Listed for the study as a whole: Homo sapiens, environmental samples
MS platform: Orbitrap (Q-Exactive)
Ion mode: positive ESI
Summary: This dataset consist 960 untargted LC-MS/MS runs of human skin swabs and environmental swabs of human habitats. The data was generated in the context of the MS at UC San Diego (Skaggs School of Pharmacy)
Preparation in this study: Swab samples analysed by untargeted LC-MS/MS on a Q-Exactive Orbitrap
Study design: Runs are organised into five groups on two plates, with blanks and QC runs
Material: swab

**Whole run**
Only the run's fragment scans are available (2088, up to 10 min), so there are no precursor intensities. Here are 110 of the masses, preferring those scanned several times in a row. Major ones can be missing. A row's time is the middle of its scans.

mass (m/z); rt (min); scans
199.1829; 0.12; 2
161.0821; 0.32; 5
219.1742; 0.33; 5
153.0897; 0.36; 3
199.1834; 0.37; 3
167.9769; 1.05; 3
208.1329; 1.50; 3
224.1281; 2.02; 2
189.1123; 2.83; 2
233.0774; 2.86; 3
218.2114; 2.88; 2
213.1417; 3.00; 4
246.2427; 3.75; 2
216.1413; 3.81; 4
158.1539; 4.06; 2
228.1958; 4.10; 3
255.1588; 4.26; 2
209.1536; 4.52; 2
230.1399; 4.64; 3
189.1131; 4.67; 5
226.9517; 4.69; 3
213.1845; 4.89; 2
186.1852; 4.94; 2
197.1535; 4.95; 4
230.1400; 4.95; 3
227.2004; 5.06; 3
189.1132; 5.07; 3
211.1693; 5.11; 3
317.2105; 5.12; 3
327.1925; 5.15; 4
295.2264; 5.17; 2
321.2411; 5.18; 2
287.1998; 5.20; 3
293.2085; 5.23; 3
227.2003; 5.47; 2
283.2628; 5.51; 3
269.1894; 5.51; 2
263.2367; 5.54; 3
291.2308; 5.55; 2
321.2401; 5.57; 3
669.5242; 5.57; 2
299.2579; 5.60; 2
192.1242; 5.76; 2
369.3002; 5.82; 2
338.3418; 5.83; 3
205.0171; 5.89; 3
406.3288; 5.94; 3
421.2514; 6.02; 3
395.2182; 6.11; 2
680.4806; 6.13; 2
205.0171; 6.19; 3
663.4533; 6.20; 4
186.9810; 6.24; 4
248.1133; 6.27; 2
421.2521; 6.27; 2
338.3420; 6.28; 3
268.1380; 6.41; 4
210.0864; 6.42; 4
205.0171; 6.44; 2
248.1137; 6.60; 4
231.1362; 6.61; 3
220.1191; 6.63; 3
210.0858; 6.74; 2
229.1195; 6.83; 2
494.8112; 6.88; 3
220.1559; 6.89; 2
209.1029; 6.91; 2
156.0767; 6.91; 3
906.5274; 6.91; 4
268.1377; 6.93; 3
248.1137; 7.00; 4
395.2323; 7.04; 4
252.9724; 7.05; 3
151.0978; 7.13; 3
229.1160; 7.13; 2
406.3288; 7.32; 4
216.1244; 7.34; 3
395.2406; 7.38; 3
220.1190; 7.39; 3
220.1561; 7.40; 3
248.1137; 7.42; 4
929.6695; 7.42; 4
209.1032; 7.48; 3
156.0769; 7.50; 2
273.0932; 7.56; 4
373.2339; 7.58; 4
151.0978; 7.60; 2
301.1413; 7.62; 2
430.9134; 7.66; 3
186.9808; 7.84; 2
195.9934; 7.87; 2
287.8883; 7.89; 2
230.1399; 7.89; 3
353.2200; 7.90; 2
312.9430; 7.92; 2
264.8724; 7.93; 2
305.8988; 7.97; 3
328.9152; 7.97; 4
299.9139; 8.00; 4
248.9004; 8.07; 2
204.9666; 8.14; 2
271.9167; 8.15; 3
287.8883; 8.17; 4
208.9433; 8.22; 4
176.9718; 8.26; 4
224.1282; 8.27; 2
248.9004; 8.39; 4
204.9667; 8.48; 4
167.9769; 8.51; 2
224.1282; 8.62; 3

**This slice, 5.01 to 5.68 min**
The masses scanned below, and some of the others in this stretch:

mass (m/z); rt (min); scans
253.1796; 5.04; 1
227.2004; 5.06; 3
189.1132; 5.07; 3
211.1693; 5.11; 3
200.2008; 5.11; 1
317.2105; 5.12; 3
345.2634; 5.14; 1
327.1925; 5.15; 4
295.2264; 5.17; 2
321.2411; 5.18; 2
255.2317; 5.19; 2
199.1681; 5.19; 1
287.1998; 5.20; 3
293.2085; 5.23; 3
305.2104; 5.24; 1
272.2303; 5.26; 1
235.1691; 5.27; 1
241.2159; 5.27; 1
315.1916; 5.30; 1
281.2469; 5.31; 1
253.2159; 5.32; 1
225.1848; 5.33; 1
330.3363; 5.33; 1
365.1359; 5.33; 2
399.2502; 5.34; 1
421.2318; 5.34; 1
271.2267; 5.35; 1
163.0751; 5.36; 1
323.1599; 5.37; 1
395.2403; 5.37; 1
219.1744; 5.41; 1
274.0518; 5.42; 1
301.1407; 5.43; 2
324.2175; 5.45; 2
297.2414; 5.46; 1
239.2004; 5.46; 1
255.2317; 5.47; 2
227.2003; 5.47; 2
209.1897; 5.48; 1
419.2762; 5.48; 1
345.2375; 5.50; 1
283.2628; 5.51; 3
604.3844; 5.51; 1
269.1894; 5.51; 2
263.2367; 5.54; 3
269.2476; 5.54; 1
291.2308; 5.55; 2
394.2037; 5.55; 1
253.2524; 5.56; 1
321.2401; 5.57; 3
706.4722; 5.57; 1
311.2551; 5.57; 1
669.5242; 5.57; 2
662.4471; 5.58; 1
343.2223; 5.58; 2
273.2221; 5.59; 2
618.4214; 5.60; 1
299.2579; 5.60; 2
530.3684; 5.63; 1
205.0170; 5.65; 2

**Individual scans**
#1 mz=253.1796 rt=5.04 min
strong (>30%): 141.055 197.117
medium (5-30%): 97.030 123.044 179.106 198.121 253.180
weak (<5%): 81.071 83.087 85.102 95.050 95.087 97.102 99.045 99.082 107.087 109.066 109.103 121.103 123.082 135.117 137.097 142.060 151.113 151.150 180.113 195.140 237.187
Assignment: Ion C15H25O3+, likely [M+H]+ of C15H24O3; structure open.
Fragment ions: 123.044: C7H7O2+; 141.055: C7H9O3+; 179.106: C11H15O2+ (C4H10O lost); 197.117: C11H17O3+ (C4H8 lost); 253.180: precursor

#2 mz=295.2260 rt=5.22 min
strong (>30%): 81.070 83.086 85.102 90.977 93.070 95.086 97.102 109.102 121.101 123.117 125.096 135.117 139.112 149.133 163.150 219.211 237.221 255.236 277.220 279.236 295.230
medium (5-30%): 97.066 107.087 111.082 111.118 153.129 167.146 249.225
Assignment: Ion formula C18H31O3+; adduct and structure open.
Fragment ions: 81.070: C6H9+; 83.086: C6H11+; 85.102: C6H13+; 93.070: C7H9+; 95.086: C7H11+; 97.102: C7H13+; 109.102: C8H13+; 121.101: C9H13+; 123.117: C9H15+; 125.096: C8H13O+; 135.117: C10H15+; 139.112: C9H15O+; 149.133: C11H17+; 219.211: C16H27+ (C2H4O3 lost); 237.221: C16H29O+ (C2H2O2 lost); 295.230: precursor

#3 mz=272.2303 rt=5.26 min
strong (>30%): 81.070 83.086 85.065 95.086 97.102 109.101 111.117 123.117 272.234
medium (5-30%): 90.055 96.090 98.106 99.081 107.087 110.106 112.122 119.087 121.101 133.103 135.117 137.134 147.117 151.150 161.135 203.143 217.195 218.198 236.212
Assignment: Best ion formula, uncertain: C16H31O3+. The selected precursor is its M+1 isotope peak.

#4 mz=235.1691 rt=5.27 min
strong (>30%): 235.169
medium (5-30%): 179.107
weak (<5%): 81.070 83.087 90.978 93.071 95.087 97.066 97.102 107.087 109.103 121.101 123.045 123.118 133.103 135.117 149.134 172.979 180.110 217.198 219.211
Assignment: Ion formula C15H23O2+; adduct and structure open.
Fragment ions: 81.070: C6H9+; 121.101: C9H13+; 135.117: C10H15+; 179.107: C11H15O2+ (C4H8 lost); 235.169: precursor

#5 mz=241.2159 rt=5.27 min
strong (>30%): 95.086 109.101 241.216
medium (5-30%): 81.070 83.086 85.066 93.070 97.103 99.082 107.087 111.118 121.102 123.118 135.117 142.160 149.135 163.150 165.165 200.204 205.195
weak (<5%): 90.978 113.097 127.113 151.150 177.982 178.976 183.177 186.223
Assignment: Ion formula C15H29O2+; adduct and structure open. Another ion of the same compound would help confirm this.
Fragment ions: 81.070: C6H9+; 83.086: C6H11+; 93.070: C7H9+; 95.086: C7H11+; 109.101: C8H13+; 121.102: C9H13+; 205.195: C15H25+ (2 H2O lost); 241.216: precursor

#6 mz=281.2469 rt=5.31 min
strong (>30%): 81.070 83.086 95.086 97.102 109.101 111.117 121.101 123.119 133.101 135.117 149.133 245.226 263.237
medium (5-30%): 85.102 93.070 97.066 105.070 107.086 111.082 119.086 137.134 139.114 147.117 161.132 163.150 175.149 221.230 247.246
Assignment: Ion formula C18H33O2+; adduct and structure open. Class: Fatty Acyls.
Fragment ions: 81.070: C6H9+; 83.086: C6H11+; 93.070: C7H9+; 95.086: C7H11+; 97.102: C7H13+; 105.070: C8H9+; 107.086: C8H11+; 109.101: C8H13+; 111.117: C8H15+; 119.086: C9H11+; 121.101: C9H13+; 133.101: C10H13+; 135.117: C10H15+; 147.117: C11H15+; 149.133: C11H17+; 245.226: C18H29+ (2 H2O lost); 263.237: C18H31O+ (H2O lost)

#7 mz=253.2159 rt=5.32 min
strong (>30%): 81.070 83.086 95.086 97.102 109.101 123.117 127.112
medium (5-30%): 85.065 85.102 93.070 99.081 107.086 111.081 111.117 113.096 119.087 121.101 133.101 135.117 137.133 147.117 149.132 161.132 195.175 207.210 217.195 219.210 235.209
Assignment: Ion formula C16H29O2+; adduct and structure open. Class: Fatty Acyls.
Fragment ions: 81.070: C6H9+; 83.086: C6H11+; 85.065: C5H9O+; 85.102: C6H13+; 93.070: C7H9+; 95.086: C7H11+; 97.102: C7H13+; 99.081: C6H11O+; 107.086: C8H11+; 109.101: C8H13+; 111.081: C7H11O+; 111.117: C8H15+; 113.096: C7H13O+; 121.101: C9H13+; 123.117: C9H15+; 127.112: C8H15O+; 133.101: C10H13+; 135.117: C10H15+; 137.133: C10H17+; 149.132: C11H17+; 195.175: C13H23O+ (C3H6O lost); 207.210: C15H27+ (CH2O2 lost); 217.195: C16H25+ (2 H2O lost)

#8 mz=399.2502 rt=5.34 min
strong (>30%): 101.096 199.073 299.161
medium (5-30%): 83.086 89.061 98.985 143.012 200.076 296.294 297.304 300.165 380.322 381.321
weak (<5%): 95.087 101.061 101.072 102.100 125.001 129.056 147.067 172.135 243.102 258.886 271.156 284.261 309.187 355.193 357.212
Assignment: Likely Tri(butoxyethyl)phosphate, CCCCOCCOP(=O)(OCCOCCCC)OCCOCCCC (C18H39O7P, [M+H]+). Class: Organic phosphoric acids and derivatives.
Candidates for C18H39O7P [M+H]+, with the chance of each: Tri(butoxyethyl)phosphate, CCCCOCCOP(=O)(OCCOCCCC)OCCOCCCC (0.89); other (0.11)
Fragment ions: 83.086: C6H11+; 98.985: H4O4P+; 101.096: C6H13O+; 199.073: C6H16O5P+; 299.161: C12H28O6P+

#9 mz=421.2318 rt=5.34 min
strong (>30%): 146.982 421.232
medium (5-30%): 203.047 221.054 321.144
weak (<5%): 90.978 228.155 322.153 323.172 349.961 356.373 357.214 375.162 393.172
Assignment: Appears at about the same time as scan 8, and the two masses fit one molecule, C18H39O7P, as [M+H]+ there and [M+Na]+ here. The ion is then C18H39NaO7P+.
Candidates for C18H39O7P [M+Na]+, with the chance of each: Tri(butoxyethyl)phosphate, CCCCOCCOP(=O)(OCCOCCCC)OCCOCCCC (0.17); other (0.83)
Fragment ions: 146.982: C2H5NaO4P+; 221.054: C6H15NaO5P+; 321.144: C12H27NaO6P+; 421.232: precursor

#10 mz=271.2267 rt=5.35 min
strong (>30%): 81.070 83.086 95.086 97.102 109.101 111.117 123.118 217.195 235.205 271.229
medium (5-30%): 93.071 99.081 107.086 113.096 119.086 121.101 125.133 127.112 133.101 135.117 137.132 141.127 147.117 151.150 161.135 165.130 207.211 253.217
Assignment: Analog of 12-Hydroxy lauric acid (O=C(O)CCCCCCCCCCCO); mass difference +54.0470, +C4H6. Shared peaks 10, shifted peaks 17. Likely C16H30O3, observed as [M+H]+. The link is tentative.
Fragment ions: 81.070: C6H9+; 83.086: C6H11+; 95.086: C7H11+; 97.102: C7H13+; 99.081: C6H11O+; 107.086: C8H11+; 109.101: C8H13+; 111.117: C8H15+; 113.096: C7H13O+; 121.101: C9H13+; 125.133: C9H17+; 127.112: C8H15O+; 133.101: C10H13+; 135.117: C10H15+; 137.132: C10H17+; 147.117: C11H15+; 217.195: C16H25+ (3 H2O lost); 235.205: C16H27O+ (2 H2O lost); 253.217: C16H29O2+ (H2O lost); 271.229: precursor

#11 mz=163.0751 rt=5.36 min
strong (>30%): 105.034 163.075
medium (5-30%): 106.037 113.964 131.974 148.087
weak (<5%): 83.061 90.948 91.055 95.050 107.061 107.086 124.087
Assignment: Ion formula C10H11O2+; adduct and structure open. Possibly formed in the source.
Fragment ions: 105.034: C7H5O+ (C3H6O lost); 163.075: precursor

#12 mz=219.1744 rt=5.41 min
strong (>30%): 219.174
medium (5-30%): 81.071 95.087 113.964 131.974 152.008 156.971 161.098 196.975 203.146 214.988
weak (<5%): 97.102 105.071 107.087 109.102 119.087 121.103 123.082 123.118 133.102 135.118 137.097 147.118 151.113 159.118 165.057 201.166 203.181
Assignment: Best ion formula, uncertain: C15H23O+.

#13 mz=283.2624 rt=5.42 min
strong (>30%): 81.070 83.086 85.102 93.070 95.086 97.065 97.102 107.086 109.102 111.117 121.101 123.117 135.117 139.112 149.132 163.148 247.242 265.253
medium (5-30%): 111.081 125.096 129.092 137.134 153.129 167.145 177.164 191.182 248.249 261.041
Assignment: Tentative: FA 18:1 (C18H34O2, [M+H]+). Double-bond position and branching are not determined. (fatty acid).
Fragment ions: 81.070: C6H9+; 83.086: C6H11+; 85.102: C6H13+; 93.070: C7H9+; 95.086: C7H11+; 97.065: C6H9O+; 97.102: C7H13+; 107.086: C8H11+; 109.102: C8H13+; 111.081: C7H11O+; 111.117: C8H15+; 121.101: C9H13+; 123.117: C9H15+; 125.096: C8H13O+; 135.117: C10H15+; 139.112: C9H15O+; 149.132: C11H17+; 247.242: C18H31+ (2 H2O lost); 265.253: C18H33O+ (H2O lost)

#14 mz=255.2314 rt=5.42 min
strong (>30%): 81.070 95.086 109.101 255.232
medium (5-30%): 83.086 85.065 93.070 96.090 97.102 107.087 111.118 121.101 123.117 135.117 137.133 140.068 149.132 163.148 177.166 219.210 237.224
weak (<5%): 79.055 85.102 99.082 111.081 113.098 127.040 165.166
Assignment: Ion formula C16H31O2+; adduct and structure open.
Fragment ions: 79.055: C6H7+; 81.070: C6H9+; 83.086: C6H11+; 85.065: C5H9O+; 93.070: C7H9+; 95.086: C7H11+; 97.102: C7H13+; 109.101: C8H13+; 111.081: C7H11O+; 121.101: C9H13+; 123.117: C9H15+; 135.117: C10H15+; 137.133: C10H17+; 219.210: C16H27+ (2 H2O lost); 255.232: precursor

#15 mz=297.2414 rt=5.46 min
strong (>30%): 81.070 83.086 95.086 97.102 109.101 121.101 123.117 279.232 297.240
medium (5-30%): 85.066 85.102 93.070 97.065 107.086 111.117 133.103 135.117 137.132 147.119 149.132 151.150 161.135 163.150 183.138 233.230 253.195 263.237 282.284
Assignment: Tentative: FA 18:2;O (C18H32O3, [M+H]+). The places of the oxygens and of any double bond are not determined.
Fragment ions: 81.070: C6H9+; 83.086: C6H11+; 93.070: C7H9+; 95.086: C7H11+; 97.065: C6H9O+; 97.102: C7H13+; 107.086: C8H11+; 109.101: C8H13+; 111.117: C8H15+; 121.101: C9H13+; 123.117: C9H15+; 135.117: C10H15+; 137.132: C10H17+; 149.132: C11H17+; 279.232: C18H31O2+ (H2O lost); 297.240: precursor

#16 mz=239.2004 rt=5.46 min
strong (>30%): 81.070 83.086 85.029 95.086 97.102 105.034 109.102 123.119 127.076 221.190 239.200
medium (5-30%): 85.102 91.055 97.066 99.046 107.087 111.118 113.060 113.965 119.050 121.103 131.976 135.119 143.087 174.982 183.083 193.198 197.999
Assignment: Ion formula C15H27O2+; adduct and structure open.
Fragment ions: 81.070: C6H9+; 83.086: C6H11+; 85.029: C4H5O2+; 91.055: C7H7+; 95.086: C7H11+; 97.102: C7H13+; 109.102: C8H13+; 113.060: C6H9O2+; 127.076: C7H11O2+; 221.190: C15H25O+ (H2O lost); 239.200: precursor

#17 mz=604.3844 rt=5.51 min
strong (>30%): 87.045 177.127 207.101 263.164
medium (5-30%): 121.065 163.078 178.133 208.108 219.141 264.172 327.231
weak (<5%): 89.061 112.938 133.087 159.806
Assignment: Likely Cc1cc(CCC(=O)OCCOCCOCCOC(=O)CCc2cc(C)c(O)c(C(C)(C)C)c2)cc(C(C)(C)C)c1O (C34H50O8, [M+NH4]+). Class: Benzene and substituted derivatives.
Candidates for C34H50O8 [M+NH4]+, with the chance of each: Cc1cc(CCC(=O)OCCOCCOCCOC(=O)CCc2cc(C)c(O)c(C(C)(C)C)c2)cc(C(C)(C)C)c1O (0.85); other (0.15)
Fragment ions: 87.045: C4H7O2+; 121.065: C8H9O+; 177.127: C12H17O+; 207.101: C12H15O3+; 263.164: C16H23O3+; 264.172: C16H24O3+•; 327.231: C22H31O2+

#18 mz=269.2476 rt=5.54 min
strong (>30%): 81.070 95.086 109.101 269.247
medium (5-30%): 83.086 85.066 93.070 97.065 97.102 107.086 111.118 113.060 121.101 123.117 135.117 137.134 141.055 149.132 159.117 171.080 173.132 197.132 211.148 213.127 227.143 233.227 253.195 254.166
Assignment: Ion formula C17H33O2+; adduct and structure open.
Fragment ions: 81.070: C6H9+; 83.086: C6H11+; 93.070: C7H9+; 95.086: C7H11+; 97.065: C6H9O+; 97.102: C7H13+; 107.086: C8H11+; 109.101: C8H13+; 113.060: C6H9O2+; 121.101: C9H13+; 123.117: C9H15+; 135.117: C10H15+; 233.227: C17H29+ (2 H2O lost); 269.247: precursor

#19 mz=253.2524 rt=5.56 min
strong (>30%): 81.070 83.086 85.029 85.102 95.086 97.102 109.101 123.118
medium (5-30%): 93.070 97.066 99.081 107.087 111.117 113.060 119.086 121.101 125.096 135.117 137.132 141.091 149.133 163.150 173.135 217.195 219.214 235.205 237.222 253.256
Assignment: Ion formula C17H33O+; adduct and structure open.
Candidates, with the chance of each: Methyl hexadecanoate, CCCCCCCCCCCCCCCC(=O)OC as [M+H-H2O]+ (0.06); FA 17:0, CCCCCCCCCCCCCCCCC(=O)O as [M+H-H2O]+ (0.06); heptadec-10-en-2-one, CCCCCCC=CCCCCCCCC(C)=O as [M+H]+ (0.05); 4-hydroxyheptadecan-6-one, CCCCCCCCCCCC(=O)CC(O)CCC as [M+H-H2O]+ (0.04); other (0.79)
Fragment ions: 81.070: C6H9+; 83.086: C6H11+; 85.102: C6H13+; 93.070: C7H9+; 95.086: C7H11+; 97.102: C7H13+; 99.081: C6H11O+; 109.101: C8H13+; 111.117: C8H15+; 121.101: C9H13+; 125.096: C8H13O+; 135.117: C10H15+; 137.132: C10H17+; 237.222: C16H29O+ (CH4 lost)

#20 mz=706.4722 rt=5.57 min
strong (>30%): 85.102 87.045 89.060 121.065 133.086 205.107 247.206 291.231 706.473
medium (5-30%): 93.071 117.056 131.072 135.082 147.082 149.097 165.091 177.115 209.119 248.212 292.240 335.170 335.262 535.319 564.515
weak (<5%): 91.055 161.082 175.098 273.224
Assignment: Ion formula C36H68NO12+; adduct and structure open.
Fragment ions: 85.102: C6H13+; 89.060: C4H9O2+; 91.055: C7H7+; 93.071: C7H9+; 121.065: C8H9O+; 133.086: C6H13O3+; 165.091: C10H13O2+; 177.115: C11H15NO+•; 205.107: C9H17O5+; 209.119: C15H15N+•; 247.206: C17H27O+; 291.231: C19H31O2+; 292.240: C19H32O2+•; 335.170: C15H27O8+; 706.473: precursor

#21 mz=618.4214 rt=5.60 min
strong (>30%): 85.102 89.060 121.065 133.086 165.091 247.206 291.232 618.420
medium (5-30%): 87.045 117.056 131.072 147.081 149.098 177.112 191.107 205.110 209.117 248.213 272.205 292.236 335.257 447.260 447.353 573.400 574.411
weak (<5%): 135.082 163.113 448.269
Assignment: Ion formula C32H60NO10+; adduct and structure open.
Fragment ions: 85.102: C6H13+; 87.045: C4H7O2+; 89.060: C4H9O2+; 121.065: C8H9O+; 133.086: C6H13O3+; 135.082: C9H11O+; 147.081: C10H11O+; 165.091: C10H13O2+; 177.112: C8H17O4+; 191.107: C12H15O2+; 205.110: C12H15NO2+•; 209.117: C12H17O3+; 247.206: C17H27O+; 248.213: C17H28O+•; 291.232: C19H31O2+; 335.257: C21H35O3+; 447.260: C22H39O9+; 573.400: C31H57O9+ (CH3NO lost); 618.420: precursor

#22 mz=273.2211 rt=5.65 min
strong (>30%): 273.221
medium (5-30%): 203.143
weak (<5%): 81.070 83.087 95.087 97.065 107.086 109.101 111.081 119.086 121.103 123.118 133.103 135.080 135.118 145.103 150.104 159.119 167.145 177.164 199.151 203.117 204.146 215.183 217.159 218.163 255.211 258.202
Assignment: Ion formula C19H29O+; adduct and structure open.
Fragment ions: 81.070: C6H9+; 97.065: C6H9O+; 107.086: C8H11+; 109.101: C8H13+; 111.081: C7H11O+; 119.086: C9H11+; 135.080: C9H11O+; 177.164: C13H21+ (C6H8O lost); 203.143: C14H19O+ (C5H10 lost); 217.159: C15H21O+ (C4H8 lost); 255.211: C19H27+ (H2O lost); 273.221: precursor

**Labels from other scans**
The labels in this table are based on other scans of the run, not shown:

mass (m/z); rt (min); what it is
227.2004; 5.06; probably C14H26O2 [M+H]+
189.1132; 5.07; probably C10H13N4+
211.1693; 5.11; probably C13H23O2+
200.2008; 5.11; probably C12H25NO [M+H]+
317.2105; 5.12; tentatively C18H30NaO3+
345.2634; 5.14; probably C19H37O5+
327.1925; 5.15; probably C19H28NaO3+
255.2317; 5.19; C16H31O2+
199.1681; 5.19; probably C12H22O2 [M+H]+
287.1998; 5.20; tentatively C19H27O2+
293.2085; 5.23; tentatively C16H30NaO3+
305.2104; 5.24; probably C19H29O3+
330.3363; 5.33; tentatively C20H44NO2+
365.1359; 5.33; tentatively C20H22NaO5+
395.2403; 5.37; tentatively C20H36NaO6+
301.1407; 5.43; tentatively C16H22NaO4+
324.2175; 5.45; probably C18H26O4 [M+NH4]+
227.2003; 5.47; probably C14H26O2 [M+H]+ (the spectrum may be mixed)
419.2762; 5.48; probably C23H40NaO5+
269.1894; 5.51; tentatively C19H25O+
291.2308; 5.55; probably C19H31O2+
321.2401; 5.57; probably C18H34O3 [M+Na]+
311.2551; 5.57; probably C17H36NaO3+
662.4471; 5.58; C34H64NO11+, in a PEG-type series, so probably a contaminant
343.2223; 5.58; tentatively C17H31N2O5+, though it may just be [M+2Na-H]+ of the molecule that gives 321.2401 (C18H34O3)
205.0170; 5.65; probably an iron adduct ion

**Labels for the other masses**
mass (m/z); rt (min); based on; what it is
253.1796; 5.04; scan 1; probably C15H24O3 [M+H]+
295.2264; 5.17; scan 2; C18H31O3+
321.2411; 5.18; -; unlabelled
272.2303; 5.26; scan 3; perhaps an isotope peak of C16H31O3+
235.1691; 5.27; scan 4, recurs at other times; C15H23O2+ (perhaps background, or a peak's tail)
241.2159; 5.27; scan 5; probably C15H29O2+
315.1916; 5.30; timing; probably [M+2Na-H]+ of the molecule that gives 271.2267 (C16H30O3)
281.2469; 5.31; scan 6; C18H33O2+
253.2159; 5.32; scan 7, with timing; probably [M+H-H2O]+ of the molecule that gives 271.2267 (C16H30O3)
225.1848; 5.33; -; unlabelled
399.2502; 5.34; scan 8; likely Tri(butoxyethyl)phosphate, C18H39O7P [M+H]+, usually a lab contaminant
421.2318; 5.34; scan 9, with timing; probably [M+Na]+ of the molecule that gives 399.2502 (likely Tri(butoxyethyl)phosphate), usually a lab contaminant
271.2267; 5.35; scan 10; probably C16H30O3 [M+H]+
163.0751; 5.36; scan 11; C10H11O2+
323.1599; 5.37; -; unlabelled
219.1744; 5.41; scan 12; tentatively C15H23O+
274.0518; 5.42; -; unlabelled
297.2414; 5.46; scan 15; tentatively FA 18:2;O or an isomer, C18H32O3 [M+H]+
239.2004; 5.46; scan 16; C15H27O2+
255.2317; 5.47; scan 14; C16H31O2+
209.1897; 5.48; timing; probably [M+H-H2O]+ of the molecule that gives 227.2003 (C14H26O2)
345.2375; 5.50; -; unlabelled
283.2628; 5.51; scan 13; tentatively FA 18:1 or an isomer, C18H34O2 [M+H]+
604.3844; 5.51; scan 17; likely Cc1cc(CCC(=O)OCCOCCOCCOC(=O)CCc2cc(C)c(O)c(C(C)(C)C)c2)cc(C(C)(C)C)c1O, C34H50O8 [M+NH4]+, usually a lab contaminant
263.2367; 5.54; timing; probably [M+H-2H2O]+ of the molecule that gives 321.2401 (C18H34O3)
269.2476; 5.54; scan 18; C17H33O2+
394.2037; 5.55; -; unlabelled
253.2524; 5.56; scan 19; C17H33O+
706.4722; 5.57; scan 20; C36H68NO12+, in a PEG-type series, so probably a contaminant
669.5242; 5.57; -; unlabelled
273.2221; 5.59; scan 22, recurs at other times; C19H29O+ (perhaps background, or a peak's tail)
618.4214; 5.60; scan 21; C32H60NO10+, in a PEG-type series, so probably a contaminant
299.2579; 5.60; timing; probably [M+H]+ of the molecule that gives 321.2401 (C18H34O3)
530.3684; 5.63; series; likely a PEG-type polymer or detergent, one of a series with steps of C2H4O

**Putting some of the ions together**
- At 5.34 min, 2 masses probably come from one molecule, likely Tri(butoxyethyl)phosphate (C18H39O7P), usually a lab contaminant: 399.2502 [M+H]+ and 421.2318 [M+Na]+.
- At 5.35 min, 3 masses probably come from one molecule, C16H30O3: 271.2267 [M+H]+, 253.2159 [M+H-H2O]+ and 315.1916 [M+2Na-H]+.
- At 5.47 min, 2 masses probably come from one molecule, C14H26O2: 227.2003 [M+H]+ and 209.1897 [M+H-H2O]+.
- At 5.57 min, 3 masses probably come from one molecule, C18H34O3: 321.2401 [M+Na]+, 299.2579 [M+H]+ and 263.2367 [M+H-2H2O]+.